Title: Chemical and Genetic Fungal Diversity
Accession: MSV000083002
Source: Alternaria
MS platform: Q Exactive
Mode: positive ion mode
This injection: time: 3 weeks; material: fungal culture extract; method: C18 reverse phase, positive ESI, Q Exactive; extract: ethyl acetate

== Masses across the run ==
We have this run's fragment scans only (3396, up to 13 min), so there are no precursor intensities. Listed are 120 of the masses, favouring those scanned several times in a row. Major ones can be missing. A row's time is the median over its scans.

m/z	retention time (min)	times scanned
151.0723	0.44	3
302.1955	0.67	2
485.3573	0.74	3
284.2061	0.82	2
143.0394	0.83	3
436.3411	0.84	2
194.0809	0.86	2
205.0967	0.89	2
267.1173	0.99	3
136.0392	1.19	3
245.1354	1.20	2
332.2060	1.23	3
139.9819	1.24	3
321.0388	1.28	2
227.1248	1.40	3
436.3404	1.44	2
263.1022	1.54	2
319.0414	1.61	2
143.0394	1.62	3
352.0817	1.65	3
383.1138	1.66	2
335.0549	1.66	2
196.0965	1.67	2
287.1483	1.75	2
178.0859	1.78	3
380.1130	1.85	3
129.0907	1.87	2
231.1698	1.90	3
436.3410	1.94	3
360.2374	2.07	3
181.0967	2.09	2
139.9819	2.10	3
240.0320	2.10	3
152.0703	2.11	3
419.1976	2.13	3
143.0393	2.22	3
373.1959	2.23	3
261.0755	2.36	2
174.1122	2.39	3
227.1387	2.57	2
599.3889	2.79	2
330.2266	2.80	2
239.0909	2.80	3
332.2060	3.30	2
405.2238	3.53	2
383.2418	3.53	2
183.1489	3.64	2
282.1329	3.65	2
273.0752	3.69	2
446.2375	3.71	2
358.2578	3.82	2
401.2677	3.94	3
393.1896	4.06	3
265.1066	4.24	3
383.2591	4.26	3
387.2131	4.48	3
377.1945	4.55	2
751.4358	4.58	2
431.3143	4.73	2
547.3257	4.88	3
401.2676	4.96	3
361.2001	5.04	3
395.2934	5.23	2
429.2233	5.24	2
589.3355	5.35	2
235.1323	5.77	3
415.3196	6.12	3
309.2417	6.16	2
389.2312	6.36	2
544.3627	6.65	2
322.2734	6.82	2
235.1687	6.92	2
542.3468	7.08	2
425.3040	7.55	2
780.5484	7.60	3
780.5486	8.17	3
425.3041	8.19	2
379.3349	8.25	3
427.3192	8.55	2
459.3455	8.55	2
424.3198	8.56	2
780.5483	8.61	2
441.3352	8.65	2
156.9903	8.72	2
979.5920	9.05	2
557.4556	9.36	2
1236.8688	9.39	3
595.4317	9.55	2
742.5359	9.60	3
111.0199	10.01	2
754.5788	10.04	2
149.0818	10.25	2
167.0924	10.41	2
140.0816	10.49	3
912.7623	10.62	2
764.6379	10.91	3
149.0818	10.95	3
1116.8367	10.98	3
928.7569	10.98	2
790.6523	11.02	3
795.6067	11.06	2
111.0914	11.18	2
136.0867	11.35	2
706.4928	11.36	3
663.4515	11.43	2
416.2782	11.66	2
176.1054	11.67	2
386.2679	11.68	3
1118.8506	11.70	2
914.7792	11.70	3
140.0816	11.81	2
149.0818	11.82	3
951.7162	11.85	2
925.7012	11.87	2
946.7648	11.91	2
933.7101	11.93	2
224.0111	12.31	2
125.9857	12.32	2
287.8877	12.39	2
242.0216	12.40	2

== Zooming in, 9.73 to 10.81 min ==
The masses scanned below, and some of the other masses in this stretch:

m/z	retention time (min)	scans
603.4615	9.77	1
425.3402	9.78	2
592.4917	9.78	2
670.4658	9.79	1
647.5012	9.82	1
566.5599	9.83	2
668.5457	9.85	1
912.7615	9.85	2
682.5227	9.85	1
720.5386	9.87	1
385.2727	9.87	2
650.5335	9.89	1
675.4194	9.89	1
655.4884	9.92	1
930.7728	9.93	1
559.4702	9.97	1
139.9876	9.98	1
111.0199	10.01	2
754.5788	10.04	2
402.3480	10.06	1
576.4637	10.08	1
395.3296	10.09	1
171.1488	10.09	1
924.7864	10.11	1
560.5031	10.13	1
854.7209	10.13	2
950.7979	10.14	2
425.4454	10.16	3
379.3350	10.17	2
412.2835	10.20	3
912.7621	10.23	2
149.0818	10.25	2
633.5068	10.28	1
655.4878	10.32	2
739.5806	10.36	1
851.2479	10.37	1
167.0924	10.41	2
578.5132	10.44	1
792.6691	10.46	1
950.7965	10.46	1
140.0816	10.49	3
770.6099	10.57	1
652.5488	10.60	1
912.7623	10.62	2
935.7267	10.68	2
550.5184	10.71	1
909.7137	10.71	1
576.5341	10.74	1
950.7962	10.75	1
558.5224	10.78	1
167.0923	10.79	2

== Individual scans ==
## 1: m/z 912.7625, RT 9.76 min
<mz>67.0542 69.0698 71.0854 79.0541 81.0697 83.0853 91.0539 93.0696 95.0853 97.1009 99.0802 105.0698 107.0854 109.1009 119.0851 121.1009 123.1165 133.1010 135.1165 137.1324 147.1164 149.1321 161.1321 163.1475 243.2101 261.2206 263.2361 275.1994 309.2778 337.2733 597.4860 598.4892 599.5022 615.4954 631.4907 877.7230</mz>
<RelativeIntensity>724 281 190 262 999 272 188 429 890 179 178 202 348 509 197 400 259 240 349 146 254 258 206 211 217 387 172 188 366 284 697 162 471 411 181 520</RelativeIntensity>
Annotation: Best ion formula, uncertain: C57H102NO7+.
Assigned peaks:
877.7230 = C57H97O6+ (loss of H2O + NH3)
631.4907 = C39H67O6+
615.4954 = C39H67O5+
599.5022 = C39H67O4+
597.4860 = C39H65O4+
337.2733 = C21H37O3+
309.2778 = C20H37O2+
275.1994 = C18H27O2+
263.2361 = C18H31O+
261.2206 = C18H29O+
243.2101 = C18H27+
163.1475 = C12H19+
161.1321 = C12H17+
149.1321 = C11H17+
147.1164 = C11H15+
137.1324 = C10H17+
135.1165 = C10H15+
123.1165 = C9H15+
119.0851 = C9H11+
109.1009 = C8H13+
107.0854 = C8H11+
105.0698 = C8H9+
99.0802 = C6H11O+
97.1009 = C7H13+
95.0853 = C7H11+
93.0696 = C7H9+
91.0539 = C7H7+
83.0853 = C6H11+
81.0697 = C6H9+
79.0541 = C6H7+
71.0854 = C5H11+
69.0698 = C5H9+
67.0542 = C5H7+

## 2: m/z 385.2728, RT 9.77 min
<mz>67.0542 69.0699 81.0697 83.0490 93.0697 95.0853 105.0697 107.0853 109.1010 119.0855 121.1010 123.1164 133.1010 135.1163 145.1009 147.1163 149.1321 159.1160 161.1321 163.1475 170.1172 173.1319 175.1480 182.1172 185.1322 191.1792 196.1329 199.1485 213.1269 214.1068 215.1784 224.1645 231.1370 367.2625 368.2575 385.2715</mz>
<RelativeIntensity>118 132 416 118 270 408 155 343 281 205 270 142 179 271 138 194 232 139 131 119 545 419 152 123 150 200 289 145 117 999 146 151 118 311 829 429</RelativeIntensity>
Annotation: The ion is C25H37O3+. Estimated probability 0.93.
Assigned peaks:
385.2715 = precursor
367.2625 = C25H35O2+ (loss of H2O)
231.1370 = C15H19O2+ (loss of C10H18O)
215.1784 = C16H23+ (loss of C9H14O3)
213.1269 = C15H17O+ (loss of C10H20O2)
199.1485 = C15H19+ (loss of C10H18O3)
191.1792 = C14H23+ (loss of C11H14O3)
185.1322 = C14H17+
175.1480 = C13H19+
173.1319 = C13H17+
163.1475 = C12H19+
161.1321 = C12H17+
159.1160 = C12H15+
149.1321 = C11H17+
147.1163 = C11H15+
145.1009 = C11H13+
135.1163 = C10H15+
123.1164 = C9H15+
119.0855 = C9H11+
109.1010 = C8H13+
107.0853 = C8H11+
105.0697 = C8H9+
95.0853 = C7H11+
93.0697 = C7H9+
83.0490 = C5H7O+
81.0697 = C6H9+
69.0699 = C5H9+
67.0542 = C5H7+

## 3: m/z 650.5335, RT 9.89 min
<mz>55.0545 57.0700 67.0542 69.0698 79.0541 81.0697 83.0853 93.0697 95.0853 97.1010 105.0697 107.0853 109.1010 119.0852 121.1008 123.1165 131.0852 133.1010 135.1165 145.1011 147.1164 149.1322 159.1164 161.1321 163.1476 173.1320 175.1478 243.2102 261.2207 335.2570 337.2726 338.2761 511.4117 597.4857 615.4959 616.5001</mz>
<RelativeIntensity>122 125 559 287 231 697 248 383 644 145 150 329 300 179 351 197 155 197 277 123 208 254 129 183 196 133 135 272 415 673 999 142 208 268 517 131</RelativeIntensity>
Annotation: Best ion formula, uncertain: C39H72NO6+.
Assigned peaks:
615.4959 = C39H67O5+ (loss of H2O + NH3)
597.4857 = C39H65O4+ (loss of 2 H2O + NH3)
337.2726 = C21H37O3+
335.2570 = C21H35O3+
261.2207 = C18H29O+
243.2102 = C18H27+
175.1478 = C13H19+
173.1320 = C13H17+
163.1476 = C12H19+
161.1321 = C12H17+
159.1164 = C12H15+
149.1322 = C11H17+
147.1164 = C11H15+
145.1011 = C11H13+
135.1165 = C10H15+
131.0852 = C10H11+
123.1165 = C9H15+
119.0852 = C9H11+
109.1010 = C8H13+
107.0853 = C8H11+
105.0697 = C8H9+
97.1010 = C7H13+
95.0853 = C7H11+
93.0697 = C7H9+
83.0853 = C6H11+
81.0697 = C6H9+
79.0541 = C6H7+
69.0698 = C5H9+
67.0542 = C5H7+
57.0700 = C4H9+
55.0545 = C4H7+

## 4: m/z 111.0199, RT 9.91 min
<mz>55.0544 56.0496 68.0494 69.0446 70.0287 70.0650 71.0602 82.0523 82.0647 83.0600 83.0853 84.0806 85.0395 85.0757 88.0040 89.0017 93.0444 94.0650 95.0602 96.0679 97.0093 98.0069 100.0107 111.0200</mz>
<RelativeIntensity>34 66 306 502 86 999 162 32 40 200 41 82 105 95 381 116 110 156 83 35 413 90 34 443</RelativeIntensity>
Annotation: Unknown.

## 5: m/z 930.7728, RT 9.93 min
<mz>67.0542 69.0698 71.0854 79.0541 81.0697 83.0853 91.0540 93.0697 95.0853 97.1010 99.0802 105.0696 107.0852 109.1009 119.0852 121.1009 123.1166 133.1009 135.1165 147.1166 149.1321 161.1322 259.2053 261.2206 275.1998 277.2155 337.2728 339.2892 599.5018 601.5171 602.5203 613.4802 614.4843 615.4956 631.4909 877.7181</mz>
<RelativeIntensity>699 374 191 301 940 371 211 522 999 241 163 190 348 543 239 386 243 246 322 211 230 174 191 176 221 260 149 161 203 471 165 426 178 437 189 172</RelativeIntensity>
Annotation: C57H104NO8+; most likely C57H100O8 as [M+NH4]+. No structure assigned. Estimated probability 0.87.
Assigned peaks:
631.4909 = C39H67O6+
615.4956 = C39H67O5+
613.4802 = C39H65O5+
601.5171 = C39H69O4+
599.5018 = C39H67O4+
339.2892 = C21H39O3+
337.2728 = C21H37O3+
277.2155 = C18H29O2+
275.1998 = C18H27O2+
261.2206 = C18H29O+
259.2053 = C18H27O+
161.1322 = C12H17+
149.1321 = C11H17+
147.1166 = C11H15+
135.1165 = C10H15+
123.1166 = C9H15+
119.0852 = C9H11+
109.1009 = C8H13+
107.0852 = C8H11+
105.0696 = C8H9+
99.0802 = C6H11O+
97.1010 = C7H13+
95.0853 = C7H11+
93.0697 = C7H9+
91.0540 = C7H7+
83.0853 = C6H11+
81.0697 = C6H9+
79.0541 = C6H7+
71.0854 = C5H11+
69.0698 = C5H9+
67.0542 = C5H7+

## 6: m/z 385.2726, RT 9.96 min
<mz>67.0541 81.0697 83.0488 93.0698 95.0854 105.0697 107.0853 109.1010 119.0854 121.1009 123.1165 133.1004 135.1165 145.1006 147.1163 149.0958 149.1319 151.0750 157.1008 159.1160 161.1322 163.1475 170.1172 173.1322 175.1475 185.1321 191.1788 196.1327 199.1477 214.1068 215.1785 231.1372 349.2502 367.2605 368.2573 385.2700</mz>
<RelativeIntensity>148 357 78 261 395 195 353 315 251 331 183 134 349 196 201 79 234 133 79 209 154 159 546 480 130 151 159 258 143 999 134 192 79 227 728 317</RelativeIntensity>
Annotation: The ion is C25H37O3+. Estimated probability 0.93.
Assigned peaks:
385.2700 = precursor
231.1372 = C15H19O2+ (loss of C10H18O)
215.1785 = C16H23+ (loss of C9H14O3)
199.1477 = C15H19+ (loss of C10H18O3)
191.1788 = C14H23+ (loss of C11H14O3)
185.1321 = C14H17+
175.1475 = C13H19+
173.1322 = C13H17+
163.1475 = C12H19+
161.1322 = C12H17+
159.1160 = C12H15+
157.1008 = C12H13+
151.0750 = C9H11O2+
149.1319 = C11H17+
149.0958 = C10H13O+
147.1163 = C11H15+
145.1006 = C11H13+
135.1165 = C10H15+
123.1165 = C9H15+
119.0854 = C9H11+
109.1010 = C8H13+
107.0853 = C8H11+
105.0697 = C8H9+
95.0854 = C7H11+
93.0698 = C7H9+
83.0488 = C5H7O+
81.0697 = C6H9+
67.0541 = C5H7+

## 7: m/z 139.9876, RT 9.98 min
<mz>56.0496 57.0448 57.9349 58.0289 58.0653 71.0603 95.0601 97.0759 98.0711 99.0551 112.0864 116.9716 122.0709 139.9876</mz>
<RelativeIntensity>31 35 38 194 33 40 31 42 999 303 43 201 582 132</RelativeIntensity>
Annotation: Unknown.

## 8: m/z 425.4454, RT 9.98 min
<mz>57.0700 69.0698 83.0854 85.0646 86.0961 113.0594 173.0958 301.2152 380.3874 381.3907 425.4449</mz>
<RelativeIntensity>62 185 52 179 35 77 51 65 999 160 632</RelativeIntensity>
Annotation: Tentatively N-[3-(dimethylamino)propyl]docosanamide, CCCCCCCCCCCCCCCCCCCCCC(=O)NCCCN(C)C or a related isomer (C27H56N2O, [M+H]+). Estimated probability 0.62.
Assigned peaks:
425.4449 = precursor
380.3874 = C25H50NO+ (loss of C2H7N)
85.0646 = C5H9O+
83.0854 = C6H11+
69.0698 = C5H9+
57.0700 = C4H9+

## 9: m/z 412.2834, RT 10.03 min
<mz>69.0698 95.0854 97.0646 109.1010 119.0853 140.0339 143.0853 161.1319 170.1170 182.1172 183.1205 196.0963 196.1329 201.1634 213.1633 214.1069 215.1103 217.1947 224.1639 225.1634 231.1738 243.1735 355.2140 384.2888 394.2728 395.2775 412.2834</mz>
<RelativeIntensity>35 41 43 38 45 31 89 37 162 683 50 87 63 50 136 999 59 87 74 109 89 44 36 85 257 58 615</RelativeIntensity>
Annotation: The ion is C26H38NO3+. Estimated probability 0.99. Class: Prenol lipids.
Assigned peaks:
412.2834 = precursor
394.2728 = C26H36NO2+ (loss of H2O)
384.2888 = C25H38NO2+ (loss of CO)
243.1735 = C17H23O+ (loss of C9H15NO2)
231.1738 = C16H23O+ (loss of C10H15NO2)
225.1634 = C17H21+ (loss of C9H17NO3)
224.1639 = C13H22NO2+ (loss of C13H16O)
217.1947 = C16H25+ (loss of C10H13NO3)
213.1633 = C16H21+ (loss of C10H17NO3)
201.1634 = C15H21+
196.1329 = C11H18NO2+
196.0963 = C10H14NO3+
182.1172 = C10H16NO2+
170.1170 = C9H16NO2+
143.0853 = C11H11+
119.0853 = C9H11+
97.0646 = C6H9O+
95.0854 = C7H11+

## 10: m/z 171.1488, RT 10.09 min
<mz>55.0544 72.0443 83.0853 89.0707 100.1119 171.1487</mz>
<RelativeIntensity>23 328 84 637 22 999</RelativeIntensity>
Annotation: C9H19N2O+; most likely C9H18N2O as [M+H]+. No structure assigned. Estimated probability 0.90.
Assigned peaks:
171.1487 = precursor
89.0707 = C3H9N2O+ (loss of C6H10)
83.0853 = C6H11+ (loss of C3H8N2O)
72.0443 = C3H6NO+ (loss of C6H13N)
Chance of each structure for C9H18N2O [M+H]+:
0.28 3-Cyclohexyl-1,1-dimethylurea, CN(C)C(=O)NC1CCCCC1
0.72 not listed

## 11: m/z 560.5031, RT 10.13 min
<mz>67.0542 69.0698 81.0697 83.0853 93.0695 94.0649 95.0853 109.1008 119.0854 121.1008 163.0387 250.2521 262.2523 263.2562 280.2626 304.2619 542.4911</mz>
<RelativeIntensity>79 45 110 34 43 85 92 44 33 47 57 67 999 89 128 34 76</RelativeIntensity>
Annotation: C36H66NO3+; most likely C36H65NO3 as [M+H]+. No structure assigned. Estimated probability 0.92.
Assigned peaks:
542.4911 = C36H64NO2+ (loss of H2O)
280.2626 = C18H34NO+
262.2523 = C18H32N+
250.2521 = C17H32N+
163.0387 = C9H7O3+
109.1008 = C8H13+
95.0853 = C7H11+
94.0649 = C6H8N+
93.0695 = C7H9+
81.0697 = C6H9+
69.0698 = C5H9+
67.0542 = C5H7+

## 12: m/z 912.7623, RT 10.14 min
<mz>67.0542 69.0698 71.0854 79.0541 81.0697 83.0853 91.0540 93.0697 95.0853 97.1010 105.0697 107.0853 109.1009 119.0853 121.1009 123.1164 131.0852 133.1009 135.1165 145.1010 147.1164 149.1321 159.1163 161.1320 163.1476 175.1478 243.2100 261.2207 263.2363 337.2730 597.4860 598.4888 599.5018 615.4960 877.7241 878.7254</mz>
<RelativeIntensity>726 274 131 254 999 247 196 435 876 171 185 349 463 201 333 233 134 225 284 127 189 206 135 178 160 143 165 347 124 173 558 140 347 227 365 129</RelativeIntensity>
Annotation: Best ion formula, uncertain: C57H102NO7+.
Assigned peaks:
877.7241 = C57H97O6+ (loss of H2O + NH3)
615.4960 = C39H67O5+
599.5018 = C39H67O4+
597.4860 = C39H65O4+
337.2730 = C21H37O3+
263.2363 = C18H31O+
261.2207 = C18H29O+
243.2100 = C18H27+
175.1478 = C13H19+
163.1476 = C12H19+
161.1320 = C12H17+
159.1163 = C12H15+
149.1321 = C11H17+
147.1164 = C11H15+
145.1010 = C11H13+
135.1165 = C10H15+
131.0852 = C10H11+
123.1164 = C9H15+
119.0853 = C9H11+
109.1009 = C8H13+
107.0853 = C8H11+
105.0697 = C8H9+
97.1010 = C7H13+
95.0853 = C7H11+
93.0697 = C7H9+
91.0540 = C7H7+
83.0853 = C6H11+
81.0697 = C6H9+
79.0541 = C6H7+
71.0854 = C5H11+
69.0698 = C5H9+
67.0542 = C5H7+

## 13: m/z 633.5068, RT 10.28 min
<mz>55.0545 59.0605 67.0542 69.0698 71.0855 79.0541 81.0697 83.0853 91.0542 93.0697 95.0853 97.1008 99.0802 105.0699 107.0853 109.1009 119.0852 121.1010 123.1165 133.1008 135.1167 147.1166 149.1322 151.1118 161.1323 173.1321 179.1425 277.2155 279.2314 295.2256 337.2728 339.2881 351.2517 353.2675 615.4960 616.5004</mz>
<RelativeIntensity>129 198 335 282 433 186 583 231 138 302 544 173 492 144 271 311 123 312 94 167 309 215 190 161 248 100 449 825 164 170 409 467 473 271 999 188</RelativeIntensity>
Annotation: The ion is C39H69O6+. Estimated probability 0.93. Class: Glycerolipids.
Assigned peaks:
615.4960 = C39H67O5+ (loss of H2O)
353.2675 = C21H37O4+
351.2517 = C21H35O4+
339.2881 = C21H39O3+
337.2728 = C21H37O3+
295.2256 = C18H31O3+
279.2314 = C18H31O2+
277.2155 = C18H29O2+
179.1425 = C12H19O+
173.1321 = C13H17+
161.1323 = C12H17+
151.1118 = C10H15O+
149.1322 = C11H17+
147.1166 = C11H15+
135.1167 = C10H15+
123.1165 = C9H15+
119.0852 = C9H11+
109.1009 = C8H13+
107.0853 = C8H11+
105.0699 = C8H9+
99.0802 = C6H11O+
97.1008 = C7H13+
95.0853 = C7H11+
93.0697 = C7H9+
91.0542 = C7H7+
83.0853 = C6H11+
81.0697 = C6H9+
79.0541 = C6H7+
71.0855 = C5H11+
69.0698 = C5H9+
67.0542 = C5H7+
55.0545 = C4H7+

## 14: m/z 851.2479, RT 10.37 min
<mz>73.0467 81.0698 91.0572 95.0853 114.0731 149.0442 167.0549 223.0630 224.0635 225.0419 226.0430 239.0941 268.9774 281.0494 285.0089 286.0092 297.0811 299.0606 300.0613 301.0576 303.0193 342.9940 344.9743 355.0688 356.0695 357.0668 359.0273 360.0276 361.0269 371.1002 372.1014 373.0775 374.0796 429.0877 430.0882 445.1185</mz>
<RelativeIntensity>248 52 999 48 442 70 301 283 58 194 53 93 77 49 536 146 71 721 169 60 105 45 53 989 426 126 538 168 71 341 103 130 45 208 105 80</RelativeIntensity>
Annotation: Likely siloxane background ion. Estimated probability 0.95.

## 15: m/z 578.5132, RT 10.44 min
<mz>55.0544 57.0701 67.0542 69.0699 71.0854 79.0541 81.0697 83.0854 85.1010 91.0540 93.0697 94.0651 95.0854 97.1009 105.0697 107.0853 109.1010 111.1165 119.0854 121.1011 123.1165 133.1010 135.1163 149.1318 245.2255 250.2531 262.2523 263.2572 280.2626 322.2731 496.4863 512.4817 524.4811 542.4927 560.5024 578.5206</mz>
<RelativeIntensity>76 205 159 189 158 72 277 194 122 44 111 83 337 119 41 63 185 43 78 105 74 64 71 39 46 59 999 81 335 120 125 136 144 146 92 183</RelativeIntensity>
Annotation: The ion is C36H68NO4+. Estimated probability 1.00.
Assigned peaks:
560.5024 = C36H66NO3+ (loss of H2O)
542.4927 = C36H64NO2+ (loss of 2 H2O)
524.4811 = C36H62NO+ (loss of 3 H2O)
512.4817 = C35H62NO+
496.4863 = C35H62N+
322.2731 = C20H36NO2+
280.2626 = C18H34NO+
262.2523 = C18H32N+
250.2531 = C17H32N+
245.2255 = C18H29+
135.1163 = C10H15+
123.1165 = C9H15+
119.0854 = C9H11+
111.1165 = C8H15+
109.1010 = C8H13+
107.0853 = C8H11+
105.0697 = C8H9+
97.1009 = C7H13+
95.0854 = C7H11+
94.0651 = C6H8N+
93.0697 = C7H9+
91.0540 = C7H7+
85.1010 = C6H13+
83.0854 = C6H11+
81.0697 = C6H9+
79.0541 = C6H7+
71.0854 = C5H11+
69.0699 = C5H9+
67.0542 = C5H7+
57.0701 = C4H9+
55.0544 = C4H7+

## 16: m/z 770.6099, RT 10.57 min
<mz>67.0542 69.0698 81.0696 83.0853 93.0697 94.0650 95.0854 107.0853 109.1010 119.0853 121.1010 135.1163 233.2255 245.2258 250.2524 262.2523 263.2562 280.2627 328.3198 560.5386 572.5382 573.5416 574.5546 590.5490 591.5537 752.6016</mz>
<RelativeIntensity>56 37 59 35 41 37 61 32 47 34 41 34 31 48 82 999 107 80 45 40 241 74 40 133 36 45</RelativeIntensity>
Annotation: [M+H]+ of HexCer 38:2;O3, C44H83NO9. Estimated probability 0.96.
Assigned peaks:
752.6016 = C44H82NO8+ (loss of H2O)
590.5490 = C38H72NO3+ (loss of C6H12O6)
574.5546 = C38H72NO2+ (loss of C6H12O7)
572.5382 = C38H70NO2+ (loss of C6H14O7)
328.3198 = C20H42NO2+
280.2627 = C18H34NO+
262.2523 = C18H32N+
250.2524 = C17H32N+
245.2258 = C18H29+
109.1010 = C8H13+
95.0854 = C7H11+
93.0697 = C7H9+
81.0696 = C6H9+
67.0542 = C5H7+

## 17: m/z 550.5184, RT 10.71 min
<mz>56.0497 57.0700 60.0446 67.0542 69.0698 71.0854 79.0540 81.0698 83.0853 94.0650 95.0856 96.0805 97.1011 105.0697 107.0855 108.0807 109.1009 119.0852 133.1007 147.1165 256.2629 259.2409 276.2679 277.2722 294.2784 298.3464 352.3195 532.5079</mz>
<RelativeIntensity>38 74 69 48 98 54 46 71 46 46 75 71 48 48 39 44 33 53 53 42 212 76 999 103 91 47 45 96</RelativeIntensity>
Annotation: [M+H]+ of Cer 35:2;O2, C35H67NO3. Estimated probability 0.92.
Assigned peaks:
532.5079 = C35H66NO2+ (loss of H2O)
352.3195 = C22H42NO2+ (loss of C13H26O)
298.3464 = C20H44N+
294.2784 = C19H36NO+
276.2679 = C19H34N+
259.2409 = C19H31+
256.2629 = C16H34NO+
147.1165 = C11H15+
119.0852 = C9H11+
108.0807 = C7H10N+
105.0697 = C8H9+
97.1011 = C7H13+
96.0805 = C6H10N+
95.0856 = C7H11+
94.0650 = C6H8N+
83.0853 = C6H11+
81.0698 = C6H9+
79.0540 = C6H7+
71.0854 = C5H11+
69.0698 = C5H9+
67.0542 = C5H7+
60.0446 = C2H6NO+
57.0700 = C4H9+

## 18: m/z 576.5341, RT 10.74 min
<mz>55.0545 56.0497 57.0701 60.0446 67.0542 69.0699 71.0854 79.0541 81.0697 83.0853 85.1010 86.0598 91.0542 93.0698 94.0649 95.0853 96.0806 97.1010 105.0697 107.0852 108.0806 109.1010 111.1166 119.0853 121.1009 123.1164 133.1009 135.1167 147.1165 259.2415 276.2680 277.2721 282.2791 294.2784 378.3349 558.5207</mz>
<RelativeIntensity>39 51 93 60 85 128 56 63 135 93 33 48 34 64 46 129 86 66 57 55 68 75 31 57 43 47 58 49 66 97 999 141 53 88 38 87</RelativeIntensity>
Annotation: [M+H]+ of Cer 37:3;O2, C37H69NO3. Estimated probability 0.94.
Assigned peaks:
294.2784 = C19H36NO+
282.2791 = C18H36NO+
276.2680 = C19H34N+
259.2415 = C19H31+
147.1165 = C11H15+
135.1167 = C10H15+
123.1164 = C9H15+
119.0853 = C9H11+
109.1010 = C8H13+
108.0806 = C7H10N+
107.0852 = C8H11+
105.0697 = C8H9+
97.1010 = C7H13+
96.0806 = C6H10N+
95.0853 = C7H11+
94.0649 = C6H8N+
93.0698 = C7H9+
86.0598 = C4H8NO+
83.0853 = C6H11+
81.0697 = C6H9+
79.0541 = C6H7+
71.0854 = C5H11+
69.0699 = C5H9+
67.0542 = C5H7+
60.0446 = C2H6NO+
57.0701 = C4H9+
56.0497 = C3H6N+

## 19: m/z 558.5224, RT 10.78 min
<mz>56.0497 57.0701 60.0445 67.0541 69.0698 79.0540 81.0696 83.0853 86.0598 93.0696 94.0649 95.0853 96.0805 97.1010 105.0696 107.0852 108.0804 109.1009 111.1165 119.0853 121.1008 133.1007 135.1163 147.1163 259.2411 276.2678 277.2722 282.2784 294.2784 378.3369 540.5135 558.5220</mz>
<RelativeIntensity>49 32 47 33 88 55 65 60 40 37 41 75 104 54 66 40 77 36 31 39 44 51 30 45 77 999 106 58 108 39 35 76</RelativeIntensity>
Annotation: Appears at about the same time as scan 18, and together they fit one molecule, C37H69NO3, as [M+H]+ there and [M+H-H2O]+ here. That would make the ion C37H68NO2+.
Assigned peaks:
558.5220 = precursor
294.2784 = C19H36NO+
282.2784 = C18H36NO+
276.2678 = C19H34N+
259.2411 = C19H31+
147.1163 = C11H15+
108.0804 = C7H10N+
107.0852 = C8H11+
105.0696 = C8H9+
97.1010 = C7H13+
96.0805 = C6H10N+
95.0853 = C7H11+
94.0649 = C6H8N+
83.0853 = C6H11+
81.0696 = C6H9+
79.0540 = C6H7+
69.0698 = C5H9+
60.0445 = C2H6NO+
56.0497 = C3H6N+

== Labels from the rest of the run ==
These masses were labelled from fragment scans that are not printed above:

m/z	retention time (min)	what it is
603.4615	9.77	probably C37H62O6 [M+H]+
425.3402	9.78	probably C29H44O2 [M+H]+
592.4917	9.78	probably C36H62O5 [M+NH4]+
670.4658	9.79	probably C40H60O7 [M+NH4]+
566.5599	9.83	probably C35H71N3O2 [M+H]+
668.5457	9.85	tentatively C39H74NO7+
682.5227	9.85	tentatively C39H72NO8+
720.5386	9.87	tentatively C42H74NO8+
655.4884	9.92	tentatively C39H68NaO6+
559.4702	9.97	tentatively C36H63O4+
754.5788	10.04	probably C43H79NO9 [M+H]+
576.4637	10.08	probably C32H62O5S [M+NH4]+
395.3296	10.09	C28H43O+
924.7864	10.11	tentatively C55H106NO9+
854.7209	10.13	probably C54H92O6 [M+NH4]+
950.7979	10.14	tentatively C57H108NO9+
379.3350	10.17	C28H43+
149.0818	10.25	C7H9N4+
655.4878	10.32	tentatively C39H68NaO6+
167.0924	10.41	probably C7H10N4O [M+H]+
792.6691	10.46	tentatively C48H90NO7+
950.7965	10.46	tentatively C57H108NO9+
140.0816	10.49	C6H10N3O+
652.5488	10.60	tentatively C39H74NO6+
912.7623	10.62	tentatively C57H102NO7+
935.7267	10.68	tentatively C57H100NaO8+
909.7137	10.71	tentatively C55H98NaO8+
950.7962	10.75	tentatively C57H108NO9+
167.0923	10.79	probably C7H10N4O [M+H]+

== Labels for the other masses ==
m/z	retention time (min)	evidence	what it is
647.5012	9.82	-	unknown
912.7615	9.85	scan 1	tentatively C57H102NO7+
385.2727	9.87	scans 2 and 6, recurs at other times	C25H37O3+ (perhaps background, or a peak's tail)
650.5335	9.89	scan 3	tentatively C39H72NO6+
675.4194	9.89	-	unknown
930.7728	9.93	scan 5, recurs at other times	probably C57H100O8 [M+NH4]+ (perhaps background, or a peak's tail)
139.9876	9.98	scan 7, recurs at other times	unknown (perhaps background, or a peak's tail)
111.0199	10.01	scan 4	unknown
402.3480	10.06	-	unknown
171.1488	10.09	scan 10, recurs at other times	probably C9H18N2O [M+H]+ (perhaps background, or a peak's tail)
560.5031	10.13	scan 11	probably C36H65NO3 [M+H]+
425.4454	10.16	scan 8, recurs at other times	tentatively N-[3-(dimethylamino)propyl]docosanamide or an isomer, C27H56N2O [M+H]+, usually a lab contaminant (perhaps background, or a peak's tail)
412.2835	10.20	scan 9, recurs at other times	C26H38NO3+ (perhaps background, or a peak's tail)
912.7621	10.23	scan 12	tentatively C57H102NO7+
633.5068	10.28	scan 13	C39H69O6+
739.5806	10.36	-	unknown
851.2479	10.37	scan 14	probably a siloxane background ion
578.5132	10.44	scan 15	C36H68NO4+
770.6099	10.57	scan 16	HexCer 38:2;O3, C44H83NO9 [M+H]+
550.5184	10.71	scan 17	Cer 35:2;O2, C35H67NO3 [M+H]+
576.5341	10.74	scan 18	Cer 37:3;O2, C37H69NO3 [M+H]+
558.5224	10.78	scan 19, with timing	probably [M+H-H2O]+ of the molecule that gives 576.5341 (Cer 37:3;O2)

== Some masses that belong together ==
- At 10.74 min, 2 masses probably come from one molecule, Cer 37:3;O2 (C37H69NO3): 576.5341 [M+H]+ and 558.5224 [M+H-H2O]+.